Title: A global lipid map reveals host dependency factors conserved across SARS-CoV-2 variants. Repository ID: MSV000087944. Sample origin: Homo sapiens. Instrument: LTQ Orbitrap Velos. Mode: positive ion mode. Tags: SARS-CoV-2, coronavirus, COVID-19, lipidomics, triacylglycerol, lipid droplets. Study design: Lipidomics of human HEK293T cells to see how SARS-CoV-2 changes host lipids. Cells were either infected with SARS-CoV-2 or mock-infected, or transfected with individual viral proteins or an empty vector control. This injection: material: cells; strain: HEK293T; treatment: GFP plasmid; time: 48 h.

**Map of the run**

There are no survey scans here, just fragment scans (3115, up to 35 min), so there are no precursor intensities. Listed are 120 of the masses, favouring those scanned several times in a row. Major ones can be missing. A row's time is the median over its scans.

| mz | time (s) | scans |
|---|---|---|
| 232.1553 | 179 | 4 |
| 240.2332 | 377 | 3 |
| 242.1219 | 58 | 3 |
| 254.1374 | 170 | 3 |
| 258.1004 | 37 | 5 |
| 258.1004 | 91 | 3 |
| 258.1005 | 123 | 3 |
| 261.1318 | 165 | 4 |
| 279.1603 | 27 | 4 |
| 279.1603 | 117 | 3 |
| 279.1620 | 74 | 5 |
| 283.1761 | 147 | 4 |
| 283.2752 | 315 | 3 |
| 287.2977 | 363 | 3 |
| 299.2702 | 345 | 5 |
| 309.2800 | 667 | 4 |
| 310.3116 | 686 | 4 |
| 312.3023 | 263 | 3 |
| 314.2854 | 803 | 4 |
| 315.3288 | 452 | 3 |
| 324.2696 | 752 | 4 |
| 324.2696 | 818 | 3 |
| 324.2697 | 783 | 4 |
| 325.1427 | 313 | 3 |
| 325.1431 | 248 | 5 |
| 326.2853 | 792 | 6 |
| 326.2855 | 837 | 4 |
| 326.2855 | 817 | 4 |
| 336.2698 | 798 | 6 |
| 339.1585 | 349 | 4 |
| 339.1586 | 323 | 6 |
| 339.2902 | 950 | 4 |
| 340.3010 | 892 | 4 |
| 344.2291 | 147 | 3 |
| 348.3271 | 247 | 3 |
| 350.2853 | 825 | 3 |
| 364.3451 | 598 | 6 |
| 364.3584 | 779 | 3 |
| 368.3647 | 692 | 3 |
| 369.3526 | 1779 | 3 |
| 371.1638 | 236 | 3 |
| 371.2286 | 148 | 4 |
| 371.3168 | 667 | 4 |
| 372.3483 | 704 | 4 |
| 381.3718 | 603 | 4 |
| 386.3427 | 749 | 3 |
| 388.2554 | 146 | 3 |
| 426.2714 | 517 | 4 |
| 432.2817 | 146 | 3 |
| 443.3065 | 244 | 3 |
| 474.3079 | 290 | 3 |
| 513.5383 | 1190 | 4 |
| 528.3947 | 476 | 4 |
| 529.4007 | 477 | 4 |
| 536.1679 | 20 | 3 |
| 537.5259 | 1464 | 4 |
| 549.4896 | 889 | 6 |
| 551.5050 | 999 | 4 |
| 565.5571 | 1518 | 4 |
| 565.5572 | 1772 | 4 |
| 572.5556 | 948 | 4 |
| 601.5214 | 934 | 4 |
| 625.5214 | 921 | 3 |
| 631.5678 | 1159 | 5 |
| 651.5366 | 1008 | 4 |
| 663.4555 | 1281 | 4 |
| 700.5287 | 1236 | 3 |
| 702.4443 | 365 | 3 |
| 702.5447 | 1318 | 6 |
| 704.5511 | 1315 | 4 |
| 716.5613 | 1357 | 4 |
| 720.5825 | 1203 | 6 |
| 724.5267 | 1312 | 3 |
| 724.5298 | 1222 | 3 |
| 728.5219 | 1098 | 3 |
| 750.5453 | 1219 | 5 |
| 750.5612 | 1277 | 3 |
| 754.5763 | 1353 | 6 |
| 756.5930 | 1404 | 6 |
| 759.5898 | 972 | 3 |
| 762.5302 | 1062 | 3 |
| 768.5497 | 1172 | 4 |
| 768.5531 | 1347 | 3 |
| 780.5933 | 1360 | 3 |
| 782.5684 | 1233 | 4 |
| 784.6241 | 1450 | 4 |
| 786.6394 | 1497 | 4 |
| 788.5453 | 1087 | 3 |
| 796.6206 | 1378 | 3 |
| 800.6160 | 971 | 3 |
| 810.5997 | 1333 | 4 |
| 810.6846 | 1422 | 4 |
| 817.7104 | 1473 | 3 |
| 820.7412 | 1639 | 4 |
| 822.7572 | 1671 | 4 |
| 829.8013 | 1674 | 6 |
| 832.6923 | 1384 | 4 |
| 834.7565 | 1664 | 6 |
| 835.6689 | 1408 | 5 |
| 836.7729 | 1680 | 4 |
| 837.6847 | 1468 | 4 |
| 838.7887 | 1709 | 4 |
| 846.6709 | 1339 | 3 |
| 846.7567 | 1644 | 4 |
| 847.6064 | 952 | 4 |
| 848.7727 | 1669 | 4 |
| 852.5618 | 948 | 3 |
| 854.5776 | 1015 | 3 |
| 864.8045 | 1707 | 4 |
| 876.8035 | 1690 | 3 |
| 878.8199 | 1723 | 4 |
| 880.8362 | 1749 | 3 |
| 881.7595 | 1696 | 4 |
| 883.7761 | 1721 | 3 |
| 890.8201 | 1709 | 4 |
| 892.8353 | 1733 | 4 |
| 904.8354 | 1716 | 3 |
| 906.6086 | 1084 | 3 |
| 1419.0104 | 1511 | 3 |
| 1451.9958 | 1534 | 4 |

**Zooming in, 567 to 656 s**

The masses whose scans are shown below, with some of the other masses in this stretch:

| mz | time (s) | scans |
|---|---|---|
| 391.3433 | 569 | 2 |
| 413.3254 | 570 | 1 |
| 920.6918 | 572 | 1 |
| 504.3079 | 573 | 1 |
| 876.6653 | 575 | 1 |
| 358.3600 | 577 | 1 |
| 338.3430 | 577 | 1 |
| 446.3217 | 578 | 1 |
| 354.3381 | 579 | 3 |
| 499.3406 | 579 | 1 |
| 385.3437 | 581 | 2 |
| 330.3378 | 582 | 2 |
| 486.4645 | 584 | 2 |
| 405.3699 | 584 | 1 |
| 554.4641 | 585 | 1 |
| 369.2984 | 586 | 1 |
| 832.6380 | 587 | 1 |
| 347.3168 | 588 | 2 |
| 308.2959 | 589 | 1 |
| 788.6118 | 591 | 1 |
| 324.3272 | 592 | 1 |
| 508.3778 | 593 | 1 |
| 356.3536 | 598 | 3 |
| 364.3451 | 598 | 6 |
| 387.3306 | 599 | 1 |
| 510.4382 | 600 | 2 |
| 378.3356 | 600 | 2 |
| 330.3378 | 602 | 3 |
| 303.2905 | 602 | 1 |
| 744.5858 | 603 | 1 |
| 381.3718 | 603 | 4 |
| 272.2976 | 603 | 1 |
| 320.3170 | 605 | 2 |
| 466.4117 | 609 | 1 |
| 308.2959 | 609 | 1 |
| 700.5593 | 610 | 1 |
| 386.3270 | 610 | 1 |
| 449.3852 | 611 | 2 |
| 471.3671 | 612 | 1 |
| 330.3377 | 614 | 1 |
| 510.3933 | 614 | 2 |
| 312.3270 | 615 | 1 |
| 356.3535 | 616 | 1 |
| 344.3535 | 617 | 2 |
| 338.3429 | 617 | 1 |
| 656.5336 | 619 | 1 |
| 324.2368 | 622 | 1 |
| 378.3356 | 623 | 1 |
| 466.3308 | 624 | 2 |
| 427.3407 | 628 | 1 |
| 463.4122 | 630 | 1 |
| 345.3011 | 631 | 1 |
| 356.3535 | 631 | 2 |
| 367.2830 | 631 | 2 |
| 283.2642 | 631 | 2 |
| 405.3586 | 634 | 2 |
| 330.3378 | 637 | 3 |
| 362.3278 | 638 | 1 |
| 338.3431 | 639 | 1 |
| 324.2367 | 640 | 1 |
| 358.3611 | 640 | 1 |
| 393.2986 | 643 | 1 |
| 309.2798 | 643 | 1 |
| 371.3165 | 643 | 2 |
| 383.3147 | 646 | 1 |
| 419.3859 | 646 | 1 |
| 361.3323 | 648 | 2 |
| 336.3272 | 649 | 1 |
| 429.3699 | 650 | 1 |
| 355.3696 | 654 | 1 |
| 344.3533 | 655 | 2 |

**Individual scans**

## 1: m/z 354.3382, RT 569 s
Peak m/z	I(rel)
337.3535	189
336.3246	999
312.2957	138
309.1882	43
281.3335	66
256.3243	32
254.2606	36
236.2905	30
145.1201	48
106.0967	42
Ion formula C22H44NO2+; adduct and structure open. A better scan would help confirm this.

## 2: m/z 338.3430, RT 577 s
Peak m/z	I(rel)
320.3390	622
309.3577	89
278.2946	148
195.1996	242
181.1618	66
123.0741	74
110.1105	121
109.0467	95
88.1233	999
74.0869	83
Ion formula probably C22H44NO+. A better scan would help confirm this. Much of the strong signal is not assigned to this ion.

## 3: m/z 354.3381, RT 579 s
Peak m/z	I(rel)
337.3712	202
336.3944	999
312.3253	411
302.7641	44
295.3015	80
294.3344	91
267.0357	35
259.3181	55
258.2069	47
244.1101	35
Ion formula probably C22H44NO2+. A better scan would help confirm this. Much of the strong signal is not assigned to this ion.

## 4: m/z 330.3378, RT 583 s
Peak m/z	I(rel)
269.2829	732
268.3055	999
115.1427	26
Ion formula C20H44NO2+; adduct and structure open. Much of the strong signal is not assigned to this ion.

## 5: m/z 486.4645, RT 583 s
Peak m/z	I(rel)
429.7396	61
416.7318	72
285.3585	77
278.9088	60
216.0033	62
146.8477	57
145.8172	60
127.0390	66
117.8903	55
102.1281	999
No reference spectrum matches. Formula: undetermined. Fragments with one fitting formula: 127.0390 C6H7O3+, 102.1281 C6H16N+.

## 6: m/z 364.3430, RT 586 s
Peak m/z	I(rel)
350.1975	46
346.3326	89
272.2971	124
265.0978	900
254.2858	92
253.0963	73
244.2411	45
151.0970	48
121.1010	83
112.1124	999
Ion formula C20H46NO4+; adduct and structure open. Another ion of the same compound would help confirm this.

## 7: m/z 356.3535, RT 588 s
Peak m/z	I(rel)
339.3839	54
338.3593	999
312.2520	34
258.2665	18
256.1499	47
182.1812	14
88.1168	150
Ion formula C22H46NO2+; adduct and structure open. Much of the strong signal is not assigned to this ion.

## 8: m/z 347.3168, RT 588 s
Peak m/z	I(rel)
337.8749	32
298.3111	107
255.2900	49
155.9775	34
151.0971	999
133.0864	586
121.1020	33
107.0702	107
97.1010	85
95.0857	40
Tentatively 2-[2-(2-tetradecoxyethoxy)ethoxy]ethanol, CCCCCCCCCCCCCCOCCOCCOCCO or a related isomer (C20H42O4, [M+H]+). Estimated probability 0.52. Class: Organooxygen compounds.
Chance of each structure for C20H42O4 [M+H]+:
40% 2-[2-(2-tetradecoxyethoxy)ethoxy]ethanol, CCCCCCCCCCCCCCOCCOCCOCCO
60% other
Fragment ions:
95.0857: C7H11+
97.1010: C7H13+
107.0702: C4H11O3+
151.0971: C6H15O4+

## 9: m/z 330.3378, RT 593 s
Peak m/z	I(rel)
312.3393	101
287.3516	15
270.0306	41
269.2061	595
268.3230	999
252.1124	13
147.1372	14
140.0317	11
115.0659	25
Ion formula probably C20H44NO2+.

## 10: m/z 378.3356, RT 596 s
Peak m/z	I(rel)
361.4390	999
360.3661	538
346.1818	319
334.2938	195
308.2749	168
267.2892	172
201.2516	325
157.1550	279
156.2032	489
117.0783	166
Ion formula probably C22H45NNaO2+. Another ion of the same compound would help confirm this. Much of the strong signal is not assigned to this ion.

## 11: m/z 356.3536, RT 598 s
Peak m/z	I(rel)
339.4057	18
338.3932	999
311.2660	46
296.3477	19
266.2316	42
Ion formula C22H46NO2+; adduct and structure open. Much of the strong signal is not assigned to this ion.

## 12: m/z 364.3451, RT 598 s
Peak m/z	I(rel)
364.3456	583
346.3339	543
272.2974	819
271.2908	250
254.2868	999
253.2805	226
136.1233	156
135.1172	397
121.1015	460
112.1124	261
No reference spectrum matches. Formula: undetermined. Precursor loses H2O to 346.3339. Fragments with one fitting formula: 135.1172 C10H15+, 121.1015 C9H13+, 112.1124 C7H14N+.

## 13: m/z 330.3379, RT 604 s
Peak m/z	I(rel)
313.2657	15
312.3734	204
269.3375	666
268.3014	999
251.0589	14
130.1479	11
Likely formula C20H43NO2 ([M+H]+, ion C20H44NO2+). Estimated probability 0.74.
Chance of each structure for C20H40O2 [M+NH4]+:
10% eicosanoate, CCCCCCCCCCCCCCCCCCCC(=O)O
90% other
Fragment ions:
268.3014: C18H38N+

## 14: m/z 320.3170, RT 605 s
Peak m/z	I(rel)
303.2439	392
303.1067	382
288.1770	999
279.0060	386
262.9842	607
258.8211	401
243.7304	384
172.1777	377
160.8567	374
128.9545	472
Ion formula probably C18H42NO3+. Another ion of the same compound would help confirm this.

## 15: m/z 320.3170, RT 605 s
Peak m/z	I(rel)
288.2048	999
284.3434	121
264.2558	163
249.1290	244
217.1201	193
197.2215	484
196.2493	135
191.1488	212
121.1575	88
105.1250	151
Ion formula probably C18H42NO3+. Another ion of the same compound would help confirm this. Much of the strong signal is not assigned to this ion.

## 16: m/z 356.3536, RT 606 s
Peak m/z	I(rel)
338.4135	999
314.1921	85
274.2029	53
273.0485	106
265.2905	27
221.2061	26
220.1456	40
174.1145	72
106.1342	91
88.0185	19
Ion formula probably C22H46NO2+. Much of the strong signal is not assigned to this ion.

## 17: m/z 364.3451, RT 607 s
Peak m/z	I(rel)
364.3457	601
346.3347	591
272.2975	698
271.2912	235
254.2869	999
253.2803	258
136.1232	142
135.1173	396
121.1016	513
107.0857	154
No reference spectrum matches. Formula: undetermined. Precursor loses H2O to 346.3347. Fragments with one fitting formula: 135.1173 C10H15+, 121.1016 C9H13+, 107.0857 C8H11+.

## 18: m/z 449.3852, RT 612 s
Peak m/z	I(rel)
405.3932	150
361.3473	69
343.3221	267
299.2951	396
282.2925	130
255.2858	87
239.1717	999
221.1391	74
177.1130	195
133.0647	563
Likely formula C25H52O6 ([M+H]+, ion C25H53O6+). A better scan would help confirm this. Estimated probability 0.91.
Chance of each structure for C25H52O6 [M+H]+:
43% CCCCCCCCCCCCCCCOCCOCCOCCOCCOCCO
7% CC(C)CCCC(C)CCCC(C)CCOCCOCCOCCOCCOCCO
50% other
Fragment ions:
133.0647: C9H9O+
299.2951: C19H39O2+
343.3221: C21H43O3+

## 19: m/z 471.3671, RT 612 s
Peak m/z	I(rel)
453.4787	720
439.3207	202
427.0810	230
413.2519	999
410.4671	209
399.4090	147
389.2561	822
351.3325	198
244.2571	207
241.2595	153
Elutes with scan 18, and together they fit one molecule, C25H52O6, as [M+H]+ there and [M+Na]+ here. The ion is then C25H52NaO6+.

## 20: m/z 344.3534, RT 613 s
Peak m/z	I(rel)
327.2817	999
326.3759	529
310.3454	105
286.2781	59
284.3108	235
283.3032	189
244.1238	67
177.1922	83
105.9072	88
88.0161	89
Ion formula probably C21H46NO2+. Much of the strong signal is not assigned to this ion.

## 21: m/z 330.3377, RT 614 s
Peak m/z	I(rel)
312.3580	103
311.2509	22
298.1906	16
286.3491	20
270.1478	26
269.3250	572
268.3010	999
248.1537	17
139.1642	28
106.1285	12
Ion formula C20H44NO2+; adduct and structure open. A better scan would help confirm this. Estimated probability 0.95.
Chance of each structure for C20H40O2 [M+NH4]+:
13% eicosanoate, CCCCCCCCCCCCCCCCCCCC(=O)O
87% other
Fragment ions:
268.3010: C18H38N+

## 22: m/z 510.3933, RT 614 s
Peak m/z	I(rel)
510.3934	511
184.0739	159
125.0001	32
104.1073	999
Probably LPC O-18:0, C26H56NO6P, as [M+H]+. Estimated probability 0.75.
Fragment ions:
104.1073: C5H14NO+
184.0739: C5H15NO4P+
510.3934: C26H57NO6P+ (precursor)

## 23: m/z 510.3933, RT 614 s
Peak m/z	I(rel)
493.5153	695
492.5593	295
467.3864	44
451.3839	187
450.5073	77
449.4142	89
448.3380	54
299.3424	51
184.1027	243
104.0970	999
Ion formula probably C26H57NO6P+. Much of the strong signal is not assigned to this ion.

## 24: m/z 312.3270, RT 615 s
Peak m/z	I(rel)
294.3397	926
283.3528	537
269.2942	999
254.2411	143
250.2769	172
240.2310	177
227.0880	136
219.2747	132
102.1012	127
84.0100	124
Ion formula probably C20H42NO+. A better scan would help confirm this. Much of the strong signal is not assigned to this ion.

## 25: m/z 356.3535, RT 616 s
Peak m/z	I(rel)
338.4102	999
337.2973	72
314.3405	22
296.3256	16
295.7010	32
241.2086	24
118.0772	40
Ion formula C22H46NO2+; adduct and structure open. Much of the strong signal is not assigned to this ion.

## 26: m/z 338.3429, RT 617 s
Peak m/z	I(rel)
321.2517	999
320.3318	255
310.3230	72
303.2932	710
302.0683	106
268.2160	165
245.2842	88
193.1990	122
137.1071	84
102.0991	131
Ion formula probably C22H44NO+. Much of the strong signal is not assigned to this ion.

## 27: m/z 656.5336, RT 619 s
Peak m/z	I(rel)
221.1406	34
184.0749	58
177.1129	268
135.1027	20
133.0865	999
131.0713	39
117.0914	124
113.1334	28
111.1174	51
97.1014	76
Tentatively CCCCCCCCCCCCCCCCOCCOCCOCCOCCOCCOCCOCCOCCOCCO or a related isomer (C34H70O10, [M+NH4]+). Estimated probability 0.62. Class: Organooxygen compounds.
Fragment ions:
97.1014: C7H13+
111.1174: C8H15+
117.0914: C6H13O2+

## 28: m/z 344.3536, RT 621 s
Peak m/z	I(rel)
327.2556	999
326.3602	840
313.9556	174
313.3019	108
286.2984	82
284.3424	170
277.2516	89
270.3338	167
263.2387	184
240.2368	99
Ion formula C21H46NO2+; adduct and structure open. A better scan would help confirm this. Much of the strong signal is not assigned to this ion.

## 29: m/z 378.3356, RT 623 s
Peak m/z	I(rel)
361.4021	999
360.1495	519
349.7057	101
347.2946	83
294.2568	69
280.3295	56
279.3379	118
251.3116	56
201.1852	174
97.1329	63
Ion formula C22H45NNaO2+; adduct and structure open. Another ion of the same compound would help confirm this. Much of the strong signal is not assigned to this ion.

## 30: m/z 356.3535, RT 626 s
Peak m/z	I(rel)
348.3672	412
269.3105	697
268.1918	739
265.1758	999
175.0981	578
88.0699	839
Ion formula C22H46NO2+; adduct and structure open. Much of the strong signal is not assigned to this ion.

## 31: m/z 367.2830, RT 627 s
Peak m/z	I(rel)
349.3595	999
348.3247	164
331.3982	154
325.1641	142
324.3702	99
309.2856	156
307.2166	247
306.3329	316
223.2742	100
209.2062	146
Ion formula C20H40NaO4+; adduct and structure open. Another ion of the same compound would help confirm this. Much of the strong signal is not assigned to this ion.

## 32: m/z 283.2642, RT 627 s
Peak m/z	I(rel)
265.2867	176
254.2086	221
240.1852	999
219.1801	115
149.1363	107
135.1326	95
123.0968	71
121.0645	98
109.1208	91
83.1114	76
Ion formula probably C18H35O2+. A better scan would help confirm this. Much of the strong signal is not assigned to this ion.

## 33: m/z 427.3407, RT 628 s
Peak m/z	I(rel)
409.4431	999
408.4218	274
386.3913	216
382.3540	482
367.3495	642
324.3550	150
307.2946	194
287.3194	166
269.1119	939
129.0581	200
Ion formula C23H48NaO5+; adduct and structure open. Another ion of the same compound would help confirm this. Much of the strong signal is not assigned to this ion.

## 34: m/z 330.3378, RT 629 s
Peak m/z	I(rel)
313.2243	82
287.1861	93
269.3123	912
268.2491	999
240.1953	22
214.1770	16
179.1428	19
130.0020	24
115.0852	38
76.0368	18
Ion formula probably C20H44NO2+. Much of the strong signal is not assigned to this ion.

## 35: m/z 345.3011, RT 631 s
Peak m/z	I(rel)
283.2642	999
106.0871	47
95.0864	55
Likely formula C20H40O4 ([M+H]+, ion C20H41O4+). Estimated probability 0.82. Class: Fatty Acyls.
Chance of each structure for C20H40O4 [M+H]+:
22% 2-(2-hydroxyethoxy)ethyl hexadecanoate, CCCCCCCCCCCCCCCC(=O)OCCOCCO
4% 14-(1-hydroxyethoxy)-3,3,14-trimethylpentadecanoic acid, CC(O)OC(C)(C)CCCCCCCCCCC(C)(C)CC(=O)O
74% other
Fragment ions:
95.0864: C7H11+
283.2642: C18H35O2+

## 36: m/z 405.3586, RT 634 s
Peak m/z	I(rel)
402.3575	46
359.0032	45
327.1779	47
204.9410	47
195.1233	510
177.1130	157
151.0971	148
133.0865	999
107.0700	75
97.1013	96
Likely formula C23H48O5 ([M+H]+, ion C23H49O5+). Estimated probability 0.98. Class: Organooxygen compounds.
Fragment ions:
97.1013: C7H13+
107.0700: C4H11O3+
151.0971: C6H15O4+
195.1233: C8H19O5+

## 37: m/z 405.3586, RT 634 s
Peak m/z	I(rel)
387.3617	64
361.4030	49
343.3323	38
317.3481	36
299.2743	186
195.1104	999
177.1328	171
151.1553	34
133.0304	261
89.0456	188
Ion formula C23H49O5+; adduct and structure open. A better scan would help confirm this. Much of the strong signal is not assigned to this ion.

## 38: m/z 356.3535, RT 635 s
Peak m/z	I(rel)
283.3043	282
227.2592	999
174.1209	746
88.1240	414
Ion formula C22H46NO2+; adduct and structure open. Much of the strong signal is not assigned to this ion.

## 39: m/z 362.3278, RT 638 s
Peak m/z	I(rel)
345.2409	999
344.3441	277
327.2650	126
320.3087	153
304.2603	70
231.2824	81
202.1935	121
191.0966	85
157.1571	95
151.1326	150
Ion formula probably C20H44NO4+. Much of the strong signal is not assigned to this ion.

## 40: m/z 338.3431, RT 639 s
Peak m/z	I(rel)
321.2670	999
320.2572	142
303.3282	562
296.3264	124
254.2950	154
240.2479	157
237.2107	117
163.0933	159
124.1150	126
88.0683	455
Ion formula probably C22H44NO+. A better scan would help confirm this. Much of the strong signal is not assigned to this ion.

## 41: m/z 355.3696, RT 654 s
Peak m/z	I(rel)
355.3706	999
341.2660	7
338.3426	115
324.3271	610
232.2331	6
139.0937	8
Likely formula C22H46N2O ([M+H]+, ion C22H47N2O+). Estimated probability 0.86.
Chance of each structure for C22H46N2O [M+H]+:
40% N-[3-(methylamino)propyl]octadecanamide, CCCCCCCCCCCCCCCCCC(=O)NCCCNC
60% other
Fragment ions:
324.3271: C21H42NO+
338.3426: C22H44NO+
355.3706: C22H47N2O+ (precursor)

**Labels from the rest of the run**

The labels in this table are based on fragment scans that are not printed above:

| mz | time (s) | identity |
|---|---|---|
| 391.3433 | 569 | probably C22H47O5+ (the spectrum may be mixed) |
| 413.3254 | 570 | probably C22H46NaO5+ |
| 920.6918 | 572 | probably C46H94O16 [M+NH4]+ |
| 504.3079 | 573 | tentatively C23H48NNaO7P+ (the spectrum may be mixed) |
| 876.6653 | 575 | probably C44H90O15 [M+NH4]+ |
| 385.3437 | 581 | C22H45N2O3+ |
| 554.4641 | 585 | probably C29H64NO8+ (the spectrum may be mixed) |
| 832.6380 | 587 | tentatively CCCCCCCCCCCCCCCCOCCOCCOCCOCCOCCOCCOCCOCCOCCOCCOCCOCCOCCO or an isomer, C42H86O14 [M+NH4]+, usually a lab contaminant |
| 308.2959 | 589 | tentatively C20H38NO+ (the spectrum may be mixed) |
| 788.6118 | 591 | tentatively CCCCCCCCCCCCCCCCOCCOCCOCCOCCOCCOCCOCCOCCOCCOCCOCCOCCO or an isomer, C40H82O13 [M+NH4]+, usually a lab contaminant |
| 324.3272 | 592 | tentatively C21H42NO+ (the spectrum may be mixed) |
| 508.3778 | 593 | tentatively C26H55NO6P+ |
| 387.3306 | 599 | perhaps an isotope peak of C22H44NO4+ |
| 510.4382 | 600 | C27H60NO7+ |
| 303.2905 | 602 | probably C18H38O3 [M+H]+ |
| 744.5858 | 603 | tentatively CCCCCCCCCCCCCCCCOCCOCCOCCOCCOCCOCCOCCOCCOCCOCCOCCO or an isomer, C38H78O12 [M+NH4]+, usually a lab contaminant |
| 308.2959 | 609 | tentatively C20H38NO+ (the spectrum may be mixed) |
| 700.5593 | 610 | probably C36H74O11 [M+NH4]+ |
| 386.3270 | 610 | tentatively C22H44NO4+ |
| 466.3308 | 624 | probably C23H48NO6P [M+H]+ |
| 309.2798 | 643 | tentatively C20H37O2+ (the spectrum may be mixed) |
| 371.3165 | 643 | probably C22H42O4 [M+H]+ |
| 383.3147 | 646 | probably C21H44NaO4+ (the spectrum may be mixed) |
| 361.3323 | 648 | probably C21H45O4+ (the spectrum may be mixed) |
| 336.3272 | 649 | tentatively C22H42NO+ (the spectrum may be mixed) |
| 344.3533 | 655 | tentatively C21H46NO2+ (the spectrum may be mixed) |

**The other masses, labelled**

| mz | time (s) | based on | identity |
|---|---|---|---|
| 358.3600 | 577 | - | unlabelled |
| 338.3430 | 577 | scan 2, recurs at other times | tentatively C22H44NO+ (the spectrum may be mixed) (perhaps background, or a peak's tail) |
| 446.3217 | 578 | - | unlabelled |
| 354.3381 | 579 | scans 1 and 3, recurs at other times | probably C22H44NO2+ (perhaps background, or a peak's tail) |
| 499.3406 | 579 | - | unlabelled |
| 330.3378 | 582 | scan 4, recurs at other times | probably C20H44NO2+ (the spectrum may be mixed) (perhaps background, or a peak's tail) |
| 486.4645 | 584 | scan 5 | unlabelled |
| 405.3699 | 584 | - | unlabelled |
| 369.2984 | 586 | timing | probably [M+Na]+ of the molecule that gives 347.3168 (tentatively 2-[2-(2-tetradecoxyethoxy)ethoxy]ethanol or an isomer), usually a lab contaminant |
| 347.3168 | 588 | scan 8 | tentatively 2-[2-(2-tetradecoxyethoxy)ethoxy]ethanol or an isomer, C20H42O4 [M+H]+, usually a lab contaminant |
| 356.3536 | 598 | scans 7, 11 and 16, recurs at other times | probably C22H46NO2+ (the spectrum may be mixed) (perhaps background, or a peak's tail) |
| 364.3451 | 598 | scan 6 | probably C20H46NO4+ |
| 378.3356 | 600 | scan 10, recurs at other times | tentatively C22H45NNaO2+ (the spectrum may be mixed) (perhaps background, or a peak's tail) |
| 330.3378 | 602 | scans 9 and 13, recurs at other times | probably C20H43NO2 [M+H]+ (perhaps background, or a peak's tail) |
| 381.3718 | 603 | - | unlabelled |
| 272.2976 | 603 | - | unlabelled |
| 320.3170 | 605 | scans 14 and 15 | tentatively C18H42NO3+ |
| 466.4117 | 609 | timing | probably [M+NH4]+ of the molecule that gives 449.3852 (C25H52O6) |
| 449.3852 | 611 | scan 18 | probably C25H52O6 [M+H]+ |
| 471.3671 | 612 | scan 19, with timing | probably [M+Na]+ of the molecule that gives 449.3852 (C25H52O6) |
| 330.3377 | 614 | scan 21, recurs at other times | probably C20H44NO2+ (perhaps background, or a peak's tail) |
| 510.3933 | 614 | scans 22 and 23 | likely LPC O-18:0, C26H56NO6P [M+H]+ |
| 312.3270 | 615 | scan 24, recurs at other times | tentatively C20H42NO+ (the spectrum may be mixed) (perhaps background, or a peak's tail) |
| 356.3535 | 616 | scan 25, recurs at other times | probably C22H46NO2+ (the spectrum may be mixed) (perhaps background, or a peak's tail) |
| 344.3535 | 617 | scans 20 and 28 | tentatively C21H46NO2+ (the spectrum may be mixed) |
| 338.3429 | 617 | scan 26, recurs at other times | tentatively C22H44NO+ (the spectrum may be mixed) (perhaps background, or a peak's tail) |
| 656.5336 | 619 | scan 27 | tentatively CCCCCCCCCCCCCCCCOCCOCCOCCOCCOCCOCCOCCOCCOCCO or an isomer, C34H70O10 [M+NH4]+, usually a lab contaminant |
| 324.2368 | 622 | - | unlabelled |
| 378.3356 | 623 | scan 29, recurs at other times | probably C22H45NNaO2+ (the spectrum may be mixed) (perhaps background, or a peak's tail) |
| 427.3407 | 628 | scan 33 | probably C23H48NaO5+ (the spectrum may be mixed) |
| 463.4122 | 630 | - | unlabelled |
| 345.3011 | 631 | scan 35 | probably C20H40O4 [M+H]+ |
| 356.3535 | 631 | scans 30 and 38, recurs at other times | probably C22H46NO2+ (the spectrum may be mixed) (perhaps background, or a peak's tail) |
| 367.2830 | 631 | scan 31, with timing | probably [M+Na]+ of the molecule that gives 345.3011 (C20H40O4) |
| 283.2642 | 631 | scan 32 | tentatively C18H35O2+ (the spectrum may be mixed) |
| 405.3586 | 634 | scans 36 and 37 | probably C23H48O5 [M+H]+ |
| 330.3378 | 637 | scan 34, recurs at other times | tentatively C20H44NO2+ (the spectrum may be mixed) (perhaps background, or a peak's tail) |
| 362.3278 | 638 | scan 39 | tentatively C20H44NO4+ (the spectrum may be mixed) |
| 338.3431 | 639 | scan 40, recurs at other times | tentatively C22H44NO+ (the spectrum may be mixed) (perhaps background, or a peak's tail) |
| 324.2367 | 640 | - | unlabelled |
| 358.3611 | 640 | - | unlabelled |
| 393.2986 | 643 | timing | probably [M+Na]+ of the molecule that gives 371.3165 (C22H42O4) |
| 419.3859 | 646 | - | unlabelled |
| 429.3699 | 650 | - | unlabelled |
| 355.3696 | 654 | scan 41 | probably C22H46N2O [M+H]+ |

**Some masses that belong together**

- At 588 s, 2 masses probably come from one molecule, tentatively 2-[2-(2-tetradecoxyethoxy)ethoxy]ethanol or an isomer (C20H42O4), usually a lab contaminant: 347.3168 [M+H]+ and 369.2984 [M+Na]+.
- At 611 s, 3 masses probably come from one molecule, C25H52O6: 449.3852 [M+H]+, 471.3671 [M+Na]+ and 466.4117 [M+NH4]+.
- At 631 s, 2 masses probably come from one molecule, C20H40O4: 345.3011 [M+H]+ and 367.2830 [M+Na]+.
- At 643 s, 2 masses probably come from one molecule, C22H42O4: 371.3165 [M+H]+ and 393.2986 [M+Na]+.